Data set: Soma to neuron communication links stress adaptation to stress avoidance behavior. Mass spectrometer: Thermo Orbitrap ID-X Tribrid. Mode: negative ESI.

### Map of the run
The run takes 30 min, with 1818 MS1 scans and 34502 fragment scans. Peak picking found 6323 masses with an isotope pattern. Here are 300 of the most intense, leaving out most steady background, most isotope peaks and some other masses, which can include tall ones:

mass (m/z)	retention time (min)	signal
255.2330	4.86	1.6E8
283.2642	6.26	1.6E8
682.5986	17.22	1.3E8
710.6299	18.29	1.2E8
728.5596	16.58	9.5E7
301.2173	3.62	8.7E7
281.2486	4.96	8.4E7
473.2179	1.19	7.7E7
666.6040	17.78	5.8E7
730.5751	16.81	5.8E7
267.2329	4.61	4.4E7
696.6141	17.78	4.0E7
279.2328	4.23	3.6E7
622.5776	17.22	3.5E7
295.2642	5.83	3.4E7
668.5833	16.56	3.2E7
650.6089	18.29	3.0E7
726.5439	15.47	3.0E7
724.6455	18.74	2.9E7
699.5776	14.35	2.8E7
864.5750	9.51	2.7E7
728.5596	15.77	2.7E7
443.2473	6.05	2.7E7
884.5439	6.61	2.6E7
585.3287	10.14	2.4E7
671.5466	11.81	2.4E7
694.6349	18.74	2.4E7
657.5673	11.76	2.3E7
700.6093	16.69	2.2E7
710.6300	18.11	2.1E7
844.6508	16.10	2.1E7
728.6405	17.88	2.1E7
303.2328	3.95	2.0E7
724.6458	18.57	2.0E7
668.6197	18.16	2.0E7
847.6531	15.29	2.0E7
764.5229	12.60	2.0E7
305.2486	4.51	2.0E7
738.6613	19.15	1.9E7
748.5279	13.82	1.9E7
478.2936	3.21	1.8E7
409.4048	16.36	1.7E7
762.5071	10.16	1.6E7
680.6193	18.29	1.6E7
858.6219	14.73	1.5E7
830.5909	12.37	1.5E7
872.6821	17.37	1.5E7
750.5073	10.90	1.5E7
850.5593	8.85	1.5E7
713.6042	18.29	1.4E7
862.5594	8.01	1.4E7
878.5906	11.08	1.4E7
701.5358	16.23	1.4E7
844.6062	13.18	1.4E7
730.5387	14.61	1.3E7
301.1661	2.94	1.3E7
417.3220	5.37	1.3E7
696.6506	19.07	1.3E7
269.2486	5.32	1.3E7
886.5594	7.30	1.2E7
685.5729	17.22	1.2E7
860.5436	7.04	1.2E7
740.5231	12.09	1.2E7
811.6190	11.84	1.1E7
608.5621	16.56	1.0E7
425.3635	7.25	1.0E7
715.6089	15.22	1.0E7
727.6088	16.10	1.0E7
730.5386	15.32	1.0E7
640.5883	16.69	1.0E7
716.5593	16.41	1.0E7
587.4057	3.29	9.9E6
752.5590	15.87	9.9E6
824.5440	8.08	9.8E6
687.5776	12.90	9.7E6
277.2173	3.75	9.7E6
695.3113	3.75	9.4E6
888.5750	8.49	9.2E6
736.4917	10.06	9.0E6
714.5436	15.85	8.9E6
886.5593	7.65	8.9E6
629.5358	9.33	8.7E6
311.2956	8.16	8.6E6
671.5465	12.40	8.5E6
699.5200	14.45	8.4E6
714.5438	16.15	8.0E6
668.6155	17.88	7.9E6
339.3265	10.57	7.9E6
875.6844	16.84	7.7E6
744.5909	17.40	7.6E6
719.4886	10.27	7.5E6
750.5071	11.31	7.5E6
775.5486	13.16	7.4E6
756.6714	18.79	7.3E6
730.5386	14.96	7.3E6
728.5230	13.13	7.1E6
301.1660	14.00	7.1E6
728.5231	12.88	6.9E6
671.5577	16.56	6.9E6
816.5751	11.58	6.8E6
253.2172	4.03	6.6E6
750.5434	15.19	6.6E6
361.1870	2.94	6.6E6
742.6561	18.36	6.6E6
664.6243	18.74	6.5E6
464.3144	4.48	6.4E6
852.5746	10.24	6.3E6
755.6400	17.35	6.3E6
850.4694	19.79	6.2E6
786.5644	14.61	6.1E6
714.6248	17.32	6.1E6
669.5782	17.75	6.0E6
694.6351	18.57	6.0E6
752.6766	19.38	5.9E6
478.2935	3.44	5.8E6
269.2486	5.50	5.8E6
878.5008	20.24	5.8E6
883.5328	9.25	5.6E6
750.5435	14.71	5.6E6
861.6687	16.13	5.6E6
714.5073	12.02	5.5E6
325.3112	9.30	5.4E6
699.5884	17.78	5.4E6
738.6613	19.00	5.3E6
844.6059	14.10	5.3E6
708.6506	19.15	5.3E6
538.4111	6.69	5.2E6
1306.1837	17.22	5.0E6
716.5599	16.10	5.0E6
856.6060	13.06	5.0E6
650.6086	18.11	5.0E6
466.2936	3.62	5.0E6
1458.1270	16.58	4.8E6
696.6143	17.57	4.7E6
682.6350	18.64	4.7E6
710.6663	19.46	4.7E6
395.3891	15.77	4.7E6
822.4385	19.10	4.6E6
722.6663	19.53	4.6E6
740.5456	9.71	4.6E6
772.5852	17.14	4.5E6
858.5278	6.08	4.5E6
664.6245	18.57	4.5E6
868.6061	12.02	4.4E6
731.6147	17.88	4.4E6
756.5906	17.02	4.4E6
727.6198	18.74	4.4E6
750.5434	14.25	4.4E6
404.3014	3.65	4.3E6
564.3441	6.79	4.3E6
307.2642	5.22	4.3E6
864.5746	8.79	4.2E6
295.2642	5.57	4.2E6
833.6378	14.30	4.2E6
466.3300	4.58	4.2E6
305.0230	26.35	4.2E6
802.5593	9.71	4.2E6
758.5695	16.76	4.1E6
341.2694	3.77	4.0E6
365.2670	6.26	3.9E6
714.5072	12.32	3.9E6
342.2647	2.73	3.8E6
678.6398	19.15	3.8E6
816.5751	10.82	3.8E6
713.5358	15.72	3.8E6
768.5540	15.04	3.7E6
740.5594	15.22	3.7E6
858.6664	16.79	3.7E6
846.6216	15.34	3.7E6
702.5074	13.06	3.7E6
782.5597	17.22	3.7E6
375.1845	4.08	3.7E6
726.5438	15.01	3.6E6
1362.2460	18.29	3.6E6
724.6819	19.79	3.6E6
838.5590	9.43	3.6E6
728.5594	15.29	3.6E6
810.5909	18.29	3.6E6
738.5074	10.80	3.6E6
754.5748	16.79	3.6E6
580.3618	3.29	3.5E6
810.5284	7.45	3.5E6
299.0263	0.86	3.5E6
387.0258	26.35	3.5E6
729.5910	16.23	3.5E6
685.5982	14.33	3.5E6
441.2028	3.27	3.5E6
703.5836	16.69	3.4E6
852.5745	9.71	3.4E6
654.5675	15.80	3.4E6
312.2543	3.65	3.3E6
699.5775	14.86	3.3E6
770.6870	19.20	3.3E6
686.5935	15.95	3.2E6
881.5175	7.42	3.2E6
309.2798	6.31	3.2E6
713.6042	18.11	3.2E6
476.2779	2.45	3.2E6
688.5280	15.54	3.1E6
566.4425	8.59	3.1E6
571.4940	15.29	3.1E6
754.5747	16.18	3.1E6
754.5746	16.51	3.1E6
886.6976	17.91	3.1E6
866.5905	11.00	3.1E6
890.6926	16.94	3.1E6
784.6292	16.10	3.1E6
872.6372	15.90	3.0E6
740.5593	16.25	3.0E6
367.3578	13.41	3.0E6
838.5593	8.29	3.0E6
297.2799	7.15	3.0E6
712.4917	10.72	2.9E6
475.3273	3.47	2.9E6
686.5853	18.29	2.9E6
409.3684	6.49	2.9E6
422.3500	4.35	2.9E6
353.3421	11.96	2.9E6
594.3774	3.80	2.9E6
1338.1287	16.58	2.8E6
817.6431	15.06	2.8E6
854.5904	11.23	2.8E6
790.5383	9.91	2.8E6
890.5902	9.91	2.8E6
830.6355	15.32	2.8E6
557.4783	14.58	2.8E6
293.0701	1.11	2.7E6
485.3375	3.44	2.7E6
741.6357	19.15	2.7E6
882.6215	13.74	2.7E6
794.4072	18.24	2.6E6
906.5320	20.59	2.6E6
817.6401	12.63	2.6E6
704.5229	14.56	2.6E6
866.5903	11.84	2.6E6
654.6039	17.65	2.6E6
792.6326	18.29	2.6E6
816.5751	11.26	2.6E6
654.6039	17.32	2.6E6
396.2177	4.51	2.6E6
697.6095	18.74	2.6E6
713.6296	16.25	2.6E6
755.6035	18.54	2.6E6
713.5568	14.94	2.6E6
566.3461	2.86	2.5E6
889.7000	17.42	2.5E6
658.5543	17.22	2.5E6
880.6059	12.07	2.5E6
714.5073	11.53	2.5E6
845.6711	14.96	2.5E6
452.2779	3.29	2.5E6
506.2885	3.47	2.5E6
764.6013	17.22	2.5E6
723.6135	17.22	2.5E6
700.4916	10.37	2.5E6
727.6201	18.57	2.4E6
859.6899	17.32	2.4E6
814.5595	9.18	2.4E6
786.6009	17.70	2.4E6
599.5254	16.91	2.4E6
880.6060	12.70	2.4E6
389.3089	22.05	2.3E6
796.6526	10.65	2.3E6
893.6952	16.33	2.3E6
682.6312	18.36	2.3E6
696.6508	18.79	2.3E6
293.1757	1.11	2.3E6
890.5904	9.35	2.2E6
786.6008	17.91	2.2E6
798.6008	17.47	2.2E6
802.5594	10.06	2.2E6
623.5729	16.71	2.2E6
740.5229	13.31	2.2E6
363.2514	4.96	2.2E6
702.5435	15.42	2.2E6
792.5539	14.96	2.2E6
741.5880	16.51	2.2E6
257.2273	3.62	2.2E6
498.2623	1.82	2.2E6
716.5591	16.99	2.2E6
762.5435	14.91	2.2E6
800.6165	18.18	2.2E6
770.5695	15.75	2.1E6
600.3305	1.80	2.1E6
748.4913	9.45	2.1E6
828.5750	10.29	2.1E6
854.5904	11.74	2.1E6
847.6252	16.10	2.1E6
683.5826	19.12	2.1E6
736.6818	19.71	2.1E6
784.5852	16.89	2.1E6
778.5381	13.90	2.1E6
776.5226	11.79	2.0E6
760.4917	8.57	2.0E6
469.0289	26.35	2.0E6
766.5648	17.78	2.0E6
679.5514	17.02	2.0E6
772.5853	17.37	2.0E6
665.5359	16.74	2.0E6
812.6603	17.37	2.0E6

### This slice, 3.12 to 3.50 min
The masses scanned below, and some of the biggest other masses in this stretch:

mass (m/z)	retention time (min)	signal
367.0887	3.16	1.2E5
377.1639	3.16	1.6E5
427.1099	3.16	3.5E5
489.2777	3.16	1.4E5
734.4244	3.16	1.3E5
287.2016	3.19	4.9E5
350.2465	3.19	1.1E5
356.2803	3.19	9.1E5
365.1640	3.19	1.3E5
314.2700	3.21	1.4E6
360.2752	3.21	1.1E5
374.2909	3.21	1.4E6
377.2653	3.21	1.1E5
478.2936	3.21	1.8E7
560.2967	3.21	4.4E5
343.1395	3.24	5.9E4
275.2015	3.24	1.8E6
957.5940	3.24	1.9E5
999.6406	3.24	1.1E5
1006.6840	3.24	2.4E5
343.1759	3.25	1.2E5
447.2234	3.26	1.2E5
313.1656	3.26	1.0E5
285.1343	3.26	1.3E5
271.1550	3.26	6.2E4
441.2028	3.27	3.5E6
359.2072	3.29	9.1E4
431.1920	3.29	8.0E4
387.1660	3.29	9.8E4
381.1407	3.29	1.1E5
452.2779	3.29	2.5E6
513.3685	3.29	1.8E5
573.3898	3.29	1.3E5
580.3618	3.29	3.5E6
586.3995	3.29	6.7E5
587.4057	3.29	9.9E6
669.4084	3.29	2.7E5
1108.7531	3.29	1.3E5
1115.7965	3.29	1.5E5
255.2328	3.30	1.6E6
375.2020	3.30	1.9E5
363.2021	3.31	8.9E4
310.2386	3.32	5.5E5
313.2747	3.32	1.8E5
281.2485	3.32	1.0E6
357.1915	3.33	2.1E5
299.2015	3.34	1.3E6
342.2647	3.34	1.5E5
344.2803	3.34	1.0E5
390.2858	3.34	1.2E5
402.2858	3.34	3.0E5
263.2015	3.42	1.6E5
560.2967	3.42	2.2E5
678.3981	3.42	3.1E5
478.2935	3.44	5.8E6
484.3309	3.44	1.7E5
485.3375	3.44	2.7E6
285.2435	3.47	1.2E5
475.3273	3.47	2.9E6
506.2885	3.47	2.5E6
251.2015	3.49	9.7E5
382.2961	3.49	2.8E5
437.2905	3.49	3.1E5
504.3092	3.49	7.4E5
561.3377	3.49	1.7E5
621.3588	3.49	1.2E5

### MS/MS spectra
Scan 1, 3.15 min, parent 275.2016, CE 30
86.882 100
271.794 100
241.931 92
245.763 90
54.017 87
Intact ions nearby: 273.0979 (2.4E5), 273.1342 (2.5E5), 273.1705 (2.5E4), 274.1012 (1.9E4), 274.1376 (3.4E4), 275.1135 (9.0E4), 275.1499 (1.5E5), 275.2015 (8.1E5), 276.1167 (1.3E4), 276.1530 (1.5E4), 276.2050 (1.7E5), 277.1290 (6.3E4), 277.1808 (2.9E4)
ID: Ion formula C18H27O2-; adduct and structure open. This scan alone may not settle the call. Much of the strong signal is not assigned to this ion.

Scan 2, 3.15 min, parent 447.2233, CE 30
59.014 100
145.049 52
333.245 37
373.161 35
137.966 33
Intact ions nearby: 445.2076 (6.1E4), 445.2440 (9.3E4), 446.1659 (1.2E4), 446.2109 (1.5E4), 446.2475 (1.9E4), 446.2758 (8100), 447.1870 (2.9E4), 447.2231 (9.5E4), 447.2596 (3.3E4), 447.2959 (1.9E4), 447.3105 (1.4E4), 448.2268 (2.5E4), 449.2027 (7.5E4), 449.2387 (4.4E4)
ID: Ion formula C21H35O10-; adduct and structure open. This scan alone may not settle the call.

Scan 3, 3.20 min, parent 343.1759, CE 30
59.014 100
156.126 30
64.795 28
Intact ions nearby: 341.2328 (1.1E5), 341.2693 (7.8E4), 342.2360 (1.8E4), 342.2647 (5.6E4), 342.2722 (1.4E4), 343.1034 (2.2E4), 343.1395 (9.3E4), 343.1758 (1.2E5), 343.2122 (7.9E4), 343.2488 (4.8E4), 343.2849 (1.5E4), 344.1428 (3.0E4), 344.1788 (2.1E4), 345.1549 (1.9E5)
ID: Ion formula C17H27O7-; adduct and structure open. This scan alone may not settle the call. Confidence 0.97. The spectrum may be mixed.
Annotated peaks:
59.014 = C2H3O2-

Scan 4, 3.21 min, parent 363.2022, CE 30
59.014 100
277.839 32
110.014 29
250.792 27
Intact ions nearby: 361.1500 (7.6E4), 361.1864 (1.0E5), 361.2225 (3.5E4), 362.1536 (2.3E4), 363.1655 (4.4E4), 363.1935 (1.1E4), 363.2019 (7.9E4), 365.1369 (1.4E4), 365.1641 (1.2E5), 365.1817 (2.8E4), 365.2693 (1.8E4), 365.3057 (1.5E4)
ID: Tentative composition C17H31O8-. Confidence 0.64.
Annotated peaks:
59.014 = C2H3O2-

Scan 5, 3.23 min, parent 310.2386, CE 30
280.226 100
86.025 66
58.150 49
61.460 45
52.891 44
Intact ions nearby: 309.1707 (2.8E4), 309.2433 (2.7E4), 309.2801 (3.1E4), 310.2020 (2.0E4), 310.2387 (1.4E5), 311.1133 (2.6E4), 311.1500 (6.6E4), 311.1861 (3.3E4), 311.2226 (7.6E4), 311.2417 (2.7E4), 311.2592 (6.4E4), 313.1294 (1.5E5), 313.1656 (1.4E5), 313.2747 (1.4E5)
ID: Ion formula C18H32NO3-; adduct and structure open. This scan alone may not settle the call.

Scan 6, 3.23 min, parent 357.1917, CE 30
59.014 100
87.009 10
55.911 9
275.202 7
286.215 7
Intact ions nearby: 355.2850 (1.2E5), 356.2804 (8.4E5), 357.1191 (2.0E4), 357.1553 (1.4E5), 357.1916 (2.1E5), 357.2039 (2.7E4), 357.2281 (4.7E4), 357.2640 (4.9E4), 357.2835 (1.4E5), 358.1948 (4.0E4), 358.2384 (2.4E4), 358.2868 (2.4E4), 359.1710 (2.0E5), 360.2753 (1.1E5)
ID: Ion formula C18H29O7-; adduct and structure open. Confidence 0.93.
Annotated peaks:
59.014 = C2H3O2-
87.009 = C3H3O3-

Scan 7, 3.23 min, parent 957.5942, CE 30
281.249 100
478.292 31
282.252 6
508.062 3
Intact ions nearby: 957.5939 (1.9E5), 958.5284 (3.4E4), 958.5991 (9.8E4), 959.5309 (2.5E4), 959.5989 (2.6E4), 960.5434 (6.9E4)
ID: Tentative composition C46H91N2O14P2-. Confidence 0.83.
Annotated peaks:
281.249 = C18H33O2-

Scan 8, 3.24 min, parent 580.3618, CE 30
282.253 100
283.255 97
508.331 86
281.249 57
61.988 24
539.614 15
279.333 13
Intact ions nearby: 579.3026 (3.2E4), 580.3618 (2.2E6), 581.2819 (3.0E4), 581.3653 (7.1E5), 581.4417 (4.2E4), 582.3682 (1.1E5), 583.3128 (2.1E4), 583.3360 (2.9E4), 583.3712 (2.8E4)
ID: Ion formula C28H55NO9P-; adduct and structure open. This scan alone may not settle the call.

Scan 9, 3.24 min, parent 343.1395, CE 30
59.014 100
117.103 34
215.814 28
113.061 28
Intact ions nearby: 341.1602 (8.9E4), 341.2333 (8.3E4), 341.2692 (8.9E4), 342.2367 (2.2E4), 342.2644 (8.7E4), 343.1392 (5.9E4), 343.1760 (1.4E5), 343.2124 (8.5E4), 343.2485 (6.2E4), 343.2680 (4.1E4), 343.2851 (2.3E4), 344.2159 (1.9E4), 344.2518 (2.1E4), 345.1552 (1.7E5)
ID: Tentative composition C16H23O8-. Confidence 0.85. The spectrum may be mixed.
Annotated peaks:
59.014 = C2H3O2-
113.061 = C6H9O2-

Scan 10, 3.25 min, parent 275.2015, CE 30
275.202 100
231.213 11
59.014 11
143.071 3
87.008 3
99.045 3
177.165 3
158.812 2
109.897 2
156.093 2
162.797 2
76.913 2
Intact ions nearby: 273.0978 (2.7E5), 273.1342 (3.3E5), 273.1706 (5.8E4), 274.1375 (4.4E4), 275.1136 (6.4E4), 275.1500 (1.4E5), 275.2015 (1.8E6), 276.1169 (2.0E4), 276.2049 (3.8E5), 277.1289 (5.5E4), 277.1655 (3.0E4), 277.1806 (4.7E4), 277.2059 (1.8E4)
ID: Tentatively the lipid FA 18:4 (C18H28O2, [M-H]-). Confidence 0.56.
Annotated peaks:
59.014 = C2H3O2-
99.045 = C5H7O2-
177.165 = C13H21-
231.213 = C17H27-
275.202 = precursor

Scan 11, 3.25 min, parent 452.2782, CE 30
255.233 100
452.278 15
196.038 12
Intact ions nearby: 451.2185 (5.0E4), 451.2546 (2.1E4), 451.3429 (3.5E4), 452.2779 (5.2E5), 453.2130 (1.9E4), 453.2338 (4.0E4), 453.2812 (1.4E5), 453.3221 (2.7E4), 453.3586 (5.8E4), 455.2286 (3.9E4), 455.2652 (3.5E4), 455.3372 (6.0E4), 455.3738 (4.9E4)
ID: Lipid: LPE 16:0 (C21H44NO7P, [M-H]-).
Annotated peaks:
196.038 = C5H11NO5P-
255.233 = C16H31O2-
452.278 = precursor

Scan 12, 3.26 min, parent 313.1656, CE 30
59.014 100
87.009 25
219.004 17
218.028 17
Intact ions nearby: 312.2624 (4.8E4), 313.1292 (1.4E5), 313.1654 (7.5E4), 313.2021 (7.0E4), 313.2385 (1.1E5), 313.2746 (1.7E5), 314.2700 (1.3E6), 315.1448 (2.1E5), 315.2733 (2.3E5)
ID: Likely formula C16H26O6 ([M-H]-, ion C16H25O6-). Confidence 0.71. The spectrum may be mixed.
Annotated peaks:
59.014 = C2H3O2-
87.009 = C3H3O3-

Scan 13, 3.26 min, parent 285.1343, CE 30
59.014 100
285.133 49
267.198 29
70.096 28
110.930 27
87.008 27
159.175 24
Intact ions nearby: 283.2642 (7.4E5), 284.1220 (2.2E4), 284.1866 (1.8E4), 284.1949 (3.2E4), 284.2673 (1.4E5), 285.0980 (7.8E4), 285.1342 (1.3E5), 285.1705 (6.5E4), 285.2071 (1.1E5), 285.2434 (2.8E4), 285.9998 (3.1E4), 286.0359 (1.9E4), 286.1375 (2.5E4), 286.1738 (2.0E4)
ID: Ion formula C14H21O6-; adduct and structure open. This scan alone may not settle the call. Confidence 0.91. The spectrum may be mixed.
Annotated peaks:
59.014 = C2H3O2-
87.008 = C3H3O3-
285.133 = precursor

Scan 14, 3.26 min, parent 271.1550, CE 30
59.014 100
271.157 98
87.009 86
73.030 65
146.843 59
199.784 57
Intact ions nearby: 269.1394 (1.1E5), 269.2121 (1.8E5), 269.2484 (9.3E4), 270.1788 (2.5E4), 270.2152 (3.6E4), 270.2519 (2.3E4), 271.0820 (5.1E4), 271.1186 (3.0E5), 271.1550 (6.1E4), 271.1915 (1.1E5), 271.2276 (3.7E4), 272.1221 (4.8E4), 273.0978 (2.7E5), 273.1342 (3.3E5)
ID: Tentative composition C14H23O5-. Confidence 0.73. The spectrum may be mixed.
Annotated peaks:
59.014 = C2H3O2-
73.030 = C3H5O2-
87.009 = C3H3O3-
271.157 = precursor

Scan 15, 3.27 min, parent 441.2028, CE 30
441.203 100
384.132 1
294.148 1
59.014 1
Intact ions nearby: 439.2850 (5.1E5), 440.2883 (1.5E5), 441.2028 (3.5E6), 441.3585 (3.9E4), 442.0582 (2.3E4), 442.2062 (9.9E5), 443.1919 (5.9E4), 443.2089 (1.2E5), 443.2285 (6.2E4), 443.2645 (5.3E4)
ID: Tentative composition C24H29N2O6-. Confidence 0.54.
Annotated peaks:
59.014 = C2H3O2-
294.148 = C16H22O5-•
384.132 = C20H20N2O6-•
441.203 = precursor

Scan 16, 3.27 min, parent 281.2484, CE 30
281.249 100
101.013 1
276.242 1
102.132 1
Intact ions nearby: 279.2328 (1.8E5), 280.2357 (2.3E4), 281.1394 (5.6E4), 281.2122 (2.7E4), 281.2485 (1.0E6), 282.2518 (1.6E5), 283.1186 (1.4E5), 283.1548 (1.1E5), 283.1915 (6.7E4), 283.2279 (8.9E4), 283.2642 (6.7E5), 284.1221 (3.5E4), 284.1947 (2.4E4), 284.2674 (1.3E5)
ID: Tentative composition C18H33O2-. Possibly formed in the source.

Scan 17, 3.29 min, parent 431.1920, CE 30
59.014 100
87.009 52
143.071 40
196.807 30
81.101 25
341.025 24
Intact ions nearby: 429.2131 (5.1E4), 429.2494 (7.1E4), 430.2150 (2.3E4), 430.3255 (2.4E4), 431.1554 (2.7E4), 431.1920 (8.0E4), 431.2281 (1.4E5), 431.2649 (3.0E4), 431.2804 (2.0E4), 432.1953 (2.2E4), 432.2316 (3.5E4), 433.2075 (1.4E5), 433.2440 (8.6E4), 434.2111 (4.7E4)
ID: Tentative composition C20H31O10-. Confidence 0.69. The spectrum may be mixed.
Annotated peaks:
59.014 = C2H3O2-
87.009 = C3H3O3-
143.071 = C7H11O3-

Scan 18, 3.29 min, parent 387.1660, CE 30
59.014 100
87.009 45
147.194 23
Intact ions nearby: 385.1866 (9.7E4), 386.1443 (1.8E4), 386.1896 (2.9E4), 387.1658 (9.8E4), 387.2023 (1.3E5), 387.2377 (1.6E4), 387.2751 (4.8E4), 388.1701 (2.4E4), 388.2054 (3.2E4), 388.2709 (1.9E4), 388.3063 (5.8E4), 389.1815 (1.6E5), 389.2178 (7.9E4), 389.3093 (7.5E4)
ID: Tentative composition C18H27O9-. Confidence 0.72. The spectrum may be mixed.
Annotated peaks:
59.014 = C2H3O2-
87.009 = C3H3O3-

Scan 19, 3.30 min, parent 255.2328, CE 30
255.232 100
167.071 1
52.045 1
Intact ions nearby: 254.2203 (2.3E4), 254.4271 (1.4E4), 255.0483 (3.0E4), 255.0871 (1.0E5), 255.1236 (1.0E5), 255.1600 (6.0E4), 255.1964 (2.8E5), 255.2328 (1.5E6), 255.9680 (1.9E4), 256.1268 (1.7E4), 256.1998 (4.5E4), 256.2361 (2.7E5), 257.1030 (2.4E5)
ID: Tentative composition C16H31O2-. This scan alone may not settle the call.

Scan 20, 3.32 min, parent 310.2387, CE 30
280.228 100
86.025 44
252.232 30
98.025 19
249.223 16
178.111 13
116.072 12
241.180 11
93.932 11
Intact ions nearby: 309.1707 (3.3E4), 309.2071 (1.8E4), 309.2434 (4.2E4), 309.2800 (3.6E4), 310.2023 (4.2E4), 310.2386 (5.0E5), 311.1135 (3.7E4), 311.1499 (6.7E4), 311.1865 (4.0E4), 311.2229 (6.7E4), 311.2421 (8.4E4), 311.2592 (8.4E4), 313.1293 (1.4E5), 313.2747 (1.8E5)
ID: Likely formula C18H33NO3 ([M-H]-, ion C18H32NO3-). Confidence 0.95.
Annotated peaks:
86.025 = C3H4NO2-
98.025 = C4H4NO2-
116.072 = C5H10NO2-
241.180 = C14H25O3-
249.223 = C17H29O-
252.232 = C16H30NO-
280.228 = C17H30NO2-
Chance of each structure for C18H33NO3 [M-H]-:
CCCCCCCCCCCCC=CC1OC(=O)NC1CO (in silico): 0.08
C14-homoserine lactone, CCCCCCCCCCCCCC(=O)NC1CCOC1=O: 0.04
other: 0.88

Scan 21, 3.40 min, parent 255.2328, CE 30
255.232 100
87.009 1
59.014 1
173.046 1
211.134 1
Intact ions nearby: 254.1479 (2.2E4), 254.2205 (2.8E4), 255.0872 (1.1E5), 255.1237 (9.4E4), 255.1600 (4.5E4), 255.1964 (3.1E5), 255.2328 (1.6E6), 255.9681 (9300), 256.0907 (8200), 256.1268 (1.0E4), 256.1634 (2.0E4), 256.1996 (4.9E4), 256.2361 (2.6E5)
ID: Tentative composition C16H31O2-. Possibly formed in the source.

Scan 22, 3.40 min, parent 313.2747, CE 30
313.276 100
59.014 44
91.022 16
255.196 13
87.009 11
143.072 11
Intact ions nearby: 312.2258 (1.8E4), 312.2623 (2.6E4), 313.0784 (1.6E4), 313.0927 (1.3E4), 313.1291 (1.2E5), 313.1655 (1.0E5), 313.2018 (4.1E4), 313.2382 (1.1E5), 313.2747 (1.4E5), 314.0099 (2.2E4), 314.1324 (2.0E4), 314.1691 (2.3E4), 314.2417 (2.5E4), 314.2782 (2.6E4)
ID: Tentative composition C19H37O3-. This scan alone may not settle the call. Confidence 0.78. The spectrum may be mixed.
Annotated peaks:
59.014 = C2H3O2-
87.009 = C3H3O3-
143.072 = C7H11O3-
255.196 = C15H27O3-
313.276 = precursor

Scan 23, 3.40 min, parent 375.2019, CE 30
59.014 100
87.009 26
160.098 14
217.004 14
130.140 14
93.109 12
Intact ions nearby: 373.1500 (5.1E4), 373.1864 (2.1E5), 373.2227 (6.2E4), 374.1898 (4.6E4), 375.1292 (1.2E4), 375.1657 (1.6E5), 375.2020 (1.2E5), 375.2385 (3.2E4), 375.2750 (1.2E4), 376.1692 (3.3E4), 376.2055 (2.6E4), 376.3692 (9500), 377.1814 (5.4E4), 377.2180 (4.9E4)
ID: Tentative composition C18H31O8-. Confidence 0.85. The spectrum may be mixed.
Annotated peaks:
59.014 = C2H3O2-
87.009 = C3H3O3-

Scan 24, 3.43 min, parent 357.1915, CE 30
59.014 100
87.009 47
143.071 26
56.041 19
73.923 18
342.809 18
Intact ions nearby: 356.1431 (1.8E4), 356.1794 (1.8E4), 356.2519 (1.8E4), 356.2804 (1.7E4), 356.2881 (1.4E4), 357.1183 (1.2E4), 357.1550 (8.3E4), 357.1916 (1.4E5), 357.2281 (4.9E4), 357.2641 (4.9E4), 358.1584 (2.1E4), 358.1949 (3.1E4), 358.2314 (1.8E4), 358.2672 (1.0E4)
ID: Ion formula C18H29O7-; adduct and structure open. Confidence 0.99.
Annotated peaks:
59.014 = C2H3O2-
87.009 = C3H3O3-
143.071 = C7H11O3-

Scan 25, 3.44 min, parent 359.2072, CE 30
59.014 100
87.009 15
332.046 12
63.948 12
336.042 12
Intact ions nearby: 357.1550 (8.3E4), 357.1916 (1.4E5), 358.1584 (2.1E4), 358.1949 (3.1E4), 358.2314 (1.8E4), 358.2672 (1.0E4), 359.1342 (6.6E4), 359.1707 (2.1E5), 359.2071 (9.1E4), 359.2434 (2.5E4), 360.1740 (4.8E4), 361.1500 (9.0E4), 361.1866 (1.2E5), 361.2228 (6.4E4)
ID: Ion formula C18H31O7-; adduct and structure open. Confidence 0.91.
Annotated peaks:
59.014 = C2H3O2-
87.009 = C3H3O3-

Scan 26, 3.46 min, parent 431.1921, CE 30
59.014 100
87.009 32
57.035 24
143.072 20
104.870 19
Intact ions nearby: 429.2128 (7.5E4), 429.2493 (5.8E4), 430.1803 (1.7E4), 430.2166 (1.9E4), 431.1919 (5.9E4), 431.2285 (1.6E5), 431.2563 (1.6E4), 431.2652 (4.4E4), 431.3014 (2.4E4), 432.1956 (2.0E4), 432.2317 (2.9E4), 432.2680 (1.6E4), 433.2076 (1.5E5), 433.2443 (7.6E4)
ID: Ion formula C20H31O10-; adduct and structure open. Confidence 0.92.
Annotated peaks:
57.035 = C3H5O-
59.014 = C2H3O2-
87.009 = C3H3O3-
143.072 = C7H11O3-

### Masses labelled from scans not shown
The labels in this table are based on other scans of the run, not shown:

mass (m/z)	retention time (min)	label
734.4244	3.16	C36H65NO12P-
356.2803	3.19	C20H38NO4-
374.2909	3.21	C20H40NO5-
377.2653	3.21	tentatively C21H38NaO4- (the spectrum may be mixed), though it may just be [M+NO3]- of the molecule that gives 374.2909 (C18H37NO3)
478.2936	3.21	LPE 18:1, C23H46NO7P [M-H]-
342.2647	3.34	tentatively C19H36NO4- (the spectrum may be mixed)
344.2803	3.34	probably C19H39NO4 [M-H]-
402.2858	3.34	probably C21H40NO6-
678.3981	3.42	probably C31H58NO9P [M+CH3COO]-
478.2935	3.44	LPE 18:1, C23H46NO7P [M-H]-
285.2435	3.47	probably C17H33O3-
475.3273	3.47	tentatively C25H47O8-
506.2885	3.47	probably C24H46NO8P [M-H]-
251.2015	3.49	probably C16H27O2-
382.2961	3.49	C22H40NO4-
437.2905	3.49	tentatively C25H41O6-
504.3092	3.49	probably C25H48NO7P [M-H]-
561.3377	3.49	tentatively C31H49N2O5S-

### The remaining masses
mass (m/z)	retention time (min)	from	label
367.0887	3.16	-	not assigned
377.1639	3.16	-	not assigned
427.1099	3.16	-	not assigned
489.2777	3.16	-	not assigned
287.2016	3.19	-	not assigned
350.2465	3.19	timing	probably [M+Cl]- of the molecule that gives 374.2909 (C18H37NO3)
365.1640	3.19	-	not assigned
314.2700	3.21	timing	probably [M-H]- of the molecule that gives 374.2909 (C18H37NO3)
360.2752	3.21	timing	probably [M+HCOO]- of the molecule that gives 374.2909 (C18H37NO3)
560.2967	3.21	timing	probably [M-H+CH3COONa]- of the molecule that gives 478.2936 (LPE 18:1)
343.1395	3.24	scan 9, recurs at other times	tentatively C16H23O8- (the spectrum may be mixed) (perhaps background, or a peak's tail)
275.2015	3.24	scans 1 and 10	tentatively FA 18:4, C18H28O2 [M-H]-
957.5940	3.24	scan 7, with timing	probably [2M-H]- of the molecule that gives 478.2936 (LPE 18:1)
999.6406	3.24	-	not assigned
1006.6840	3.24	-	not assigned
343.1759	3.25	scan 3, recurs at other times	probably C17H27O7- (the spectrum may be mixed) (perhaps background, or a peak's tail)
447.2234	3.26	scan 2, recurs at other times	probably C21H35O10- (perhaps background, or a peak's tail)
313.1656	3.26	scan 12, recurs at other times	probably C16H26O6 [M-H]- (the spectrum may be mixed) (perhaps background, or a peak's tail)
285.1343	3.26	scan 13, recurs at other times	probably C14H21O6- (the spectrum may be mixed) (perhaps background, or a peak's tail)
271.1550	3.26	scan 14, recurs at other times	tentatively C14H23O5- (the spectrum may be mixed) (perhaps background, or a peak's tail)
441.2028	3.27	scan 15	tentatively C24H29N2O6-
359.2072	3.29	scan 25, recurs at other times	C18H31O7- (perhaps background, or a peak's tail)
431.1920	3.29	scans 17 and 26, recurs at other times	tentatively C20H31O10- (the spectrum may be mixed) (perhaps background, or a peak's tail)
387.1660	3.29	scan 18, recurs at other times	tentatively C18H27O9- (the spectrum may be mixed) (perhaps background, or a peak's tail)
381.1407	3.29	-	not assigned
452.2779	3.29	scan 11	LPE 16:0, C21H44NO7P [M-H]-
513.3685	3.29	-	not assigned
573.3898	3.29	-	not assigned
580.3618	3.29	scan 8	probably C28H55NO9P-
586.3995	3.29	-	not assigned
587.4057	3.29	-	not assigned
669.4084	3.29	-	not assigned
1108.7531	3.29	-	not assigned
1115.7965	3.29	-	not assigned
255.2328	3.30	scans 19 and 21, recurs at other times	tentatively C16H31O2- (perhaps background, or a peak's tail)
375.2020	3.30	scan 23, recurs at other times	tentatively C18H31O8- (the spectrum may be mixed) (perhaps background, or a peak's tail)
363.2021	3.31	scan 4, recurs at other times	tentatively C17H31O8- (perhaps background, or a peak's tail)
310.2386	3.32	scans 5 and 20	probably C18H33NO3 [M-H]-
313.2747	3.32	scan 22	tentatively C19H37O3- (the spectrum may be mixed)
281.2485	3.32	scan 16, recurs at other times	tentatively C18H33O2- (perhaps background, or a peak's tail)
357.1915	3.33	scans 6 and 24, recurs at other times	C18H29O7- (perhaps background, or a peak's tail)
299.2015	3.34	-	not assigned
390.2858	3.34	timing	probably [M+HCOO]- of the molecule that gives 344.2803 (C19H39NO4)
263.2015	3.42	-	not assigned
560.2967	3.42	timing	probably [M-H+CH3COONa]- of the molecule that gives 478.2935 (LPE 18:1)
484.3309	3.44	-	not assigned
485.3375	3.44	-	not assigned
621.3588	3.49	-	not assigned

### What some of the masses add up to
- At 3.21 min, 3 masses probably come from one molecule, LPE 18:1 (C23H46NO7P): 478.2936 [M-H]-, 560.2967 [M-H+CH3COONa]- and 957.5940 [2M-H]-.
- At 3.21 min, 4 masses probably come from one molecule, C18H37NO3: 374.2909 [M+CH3COO]-, 314.2700 [M-H]-, 360.2752 [M+HCOO]- and 350.2465 [M+Cl]-.
- At 3.34 min, 2 masses probably come from one molecule, C19H39NO4: 344.2803 [M-H]- and 390.2858 [M+HCOO]-.
- At 3.44 min, 2 masses probably come from one molecule, LPE 18:1 (C23H46NO7P): 478.2935 [M-H]- and 560.2967 [M-H+CH3COONa]-.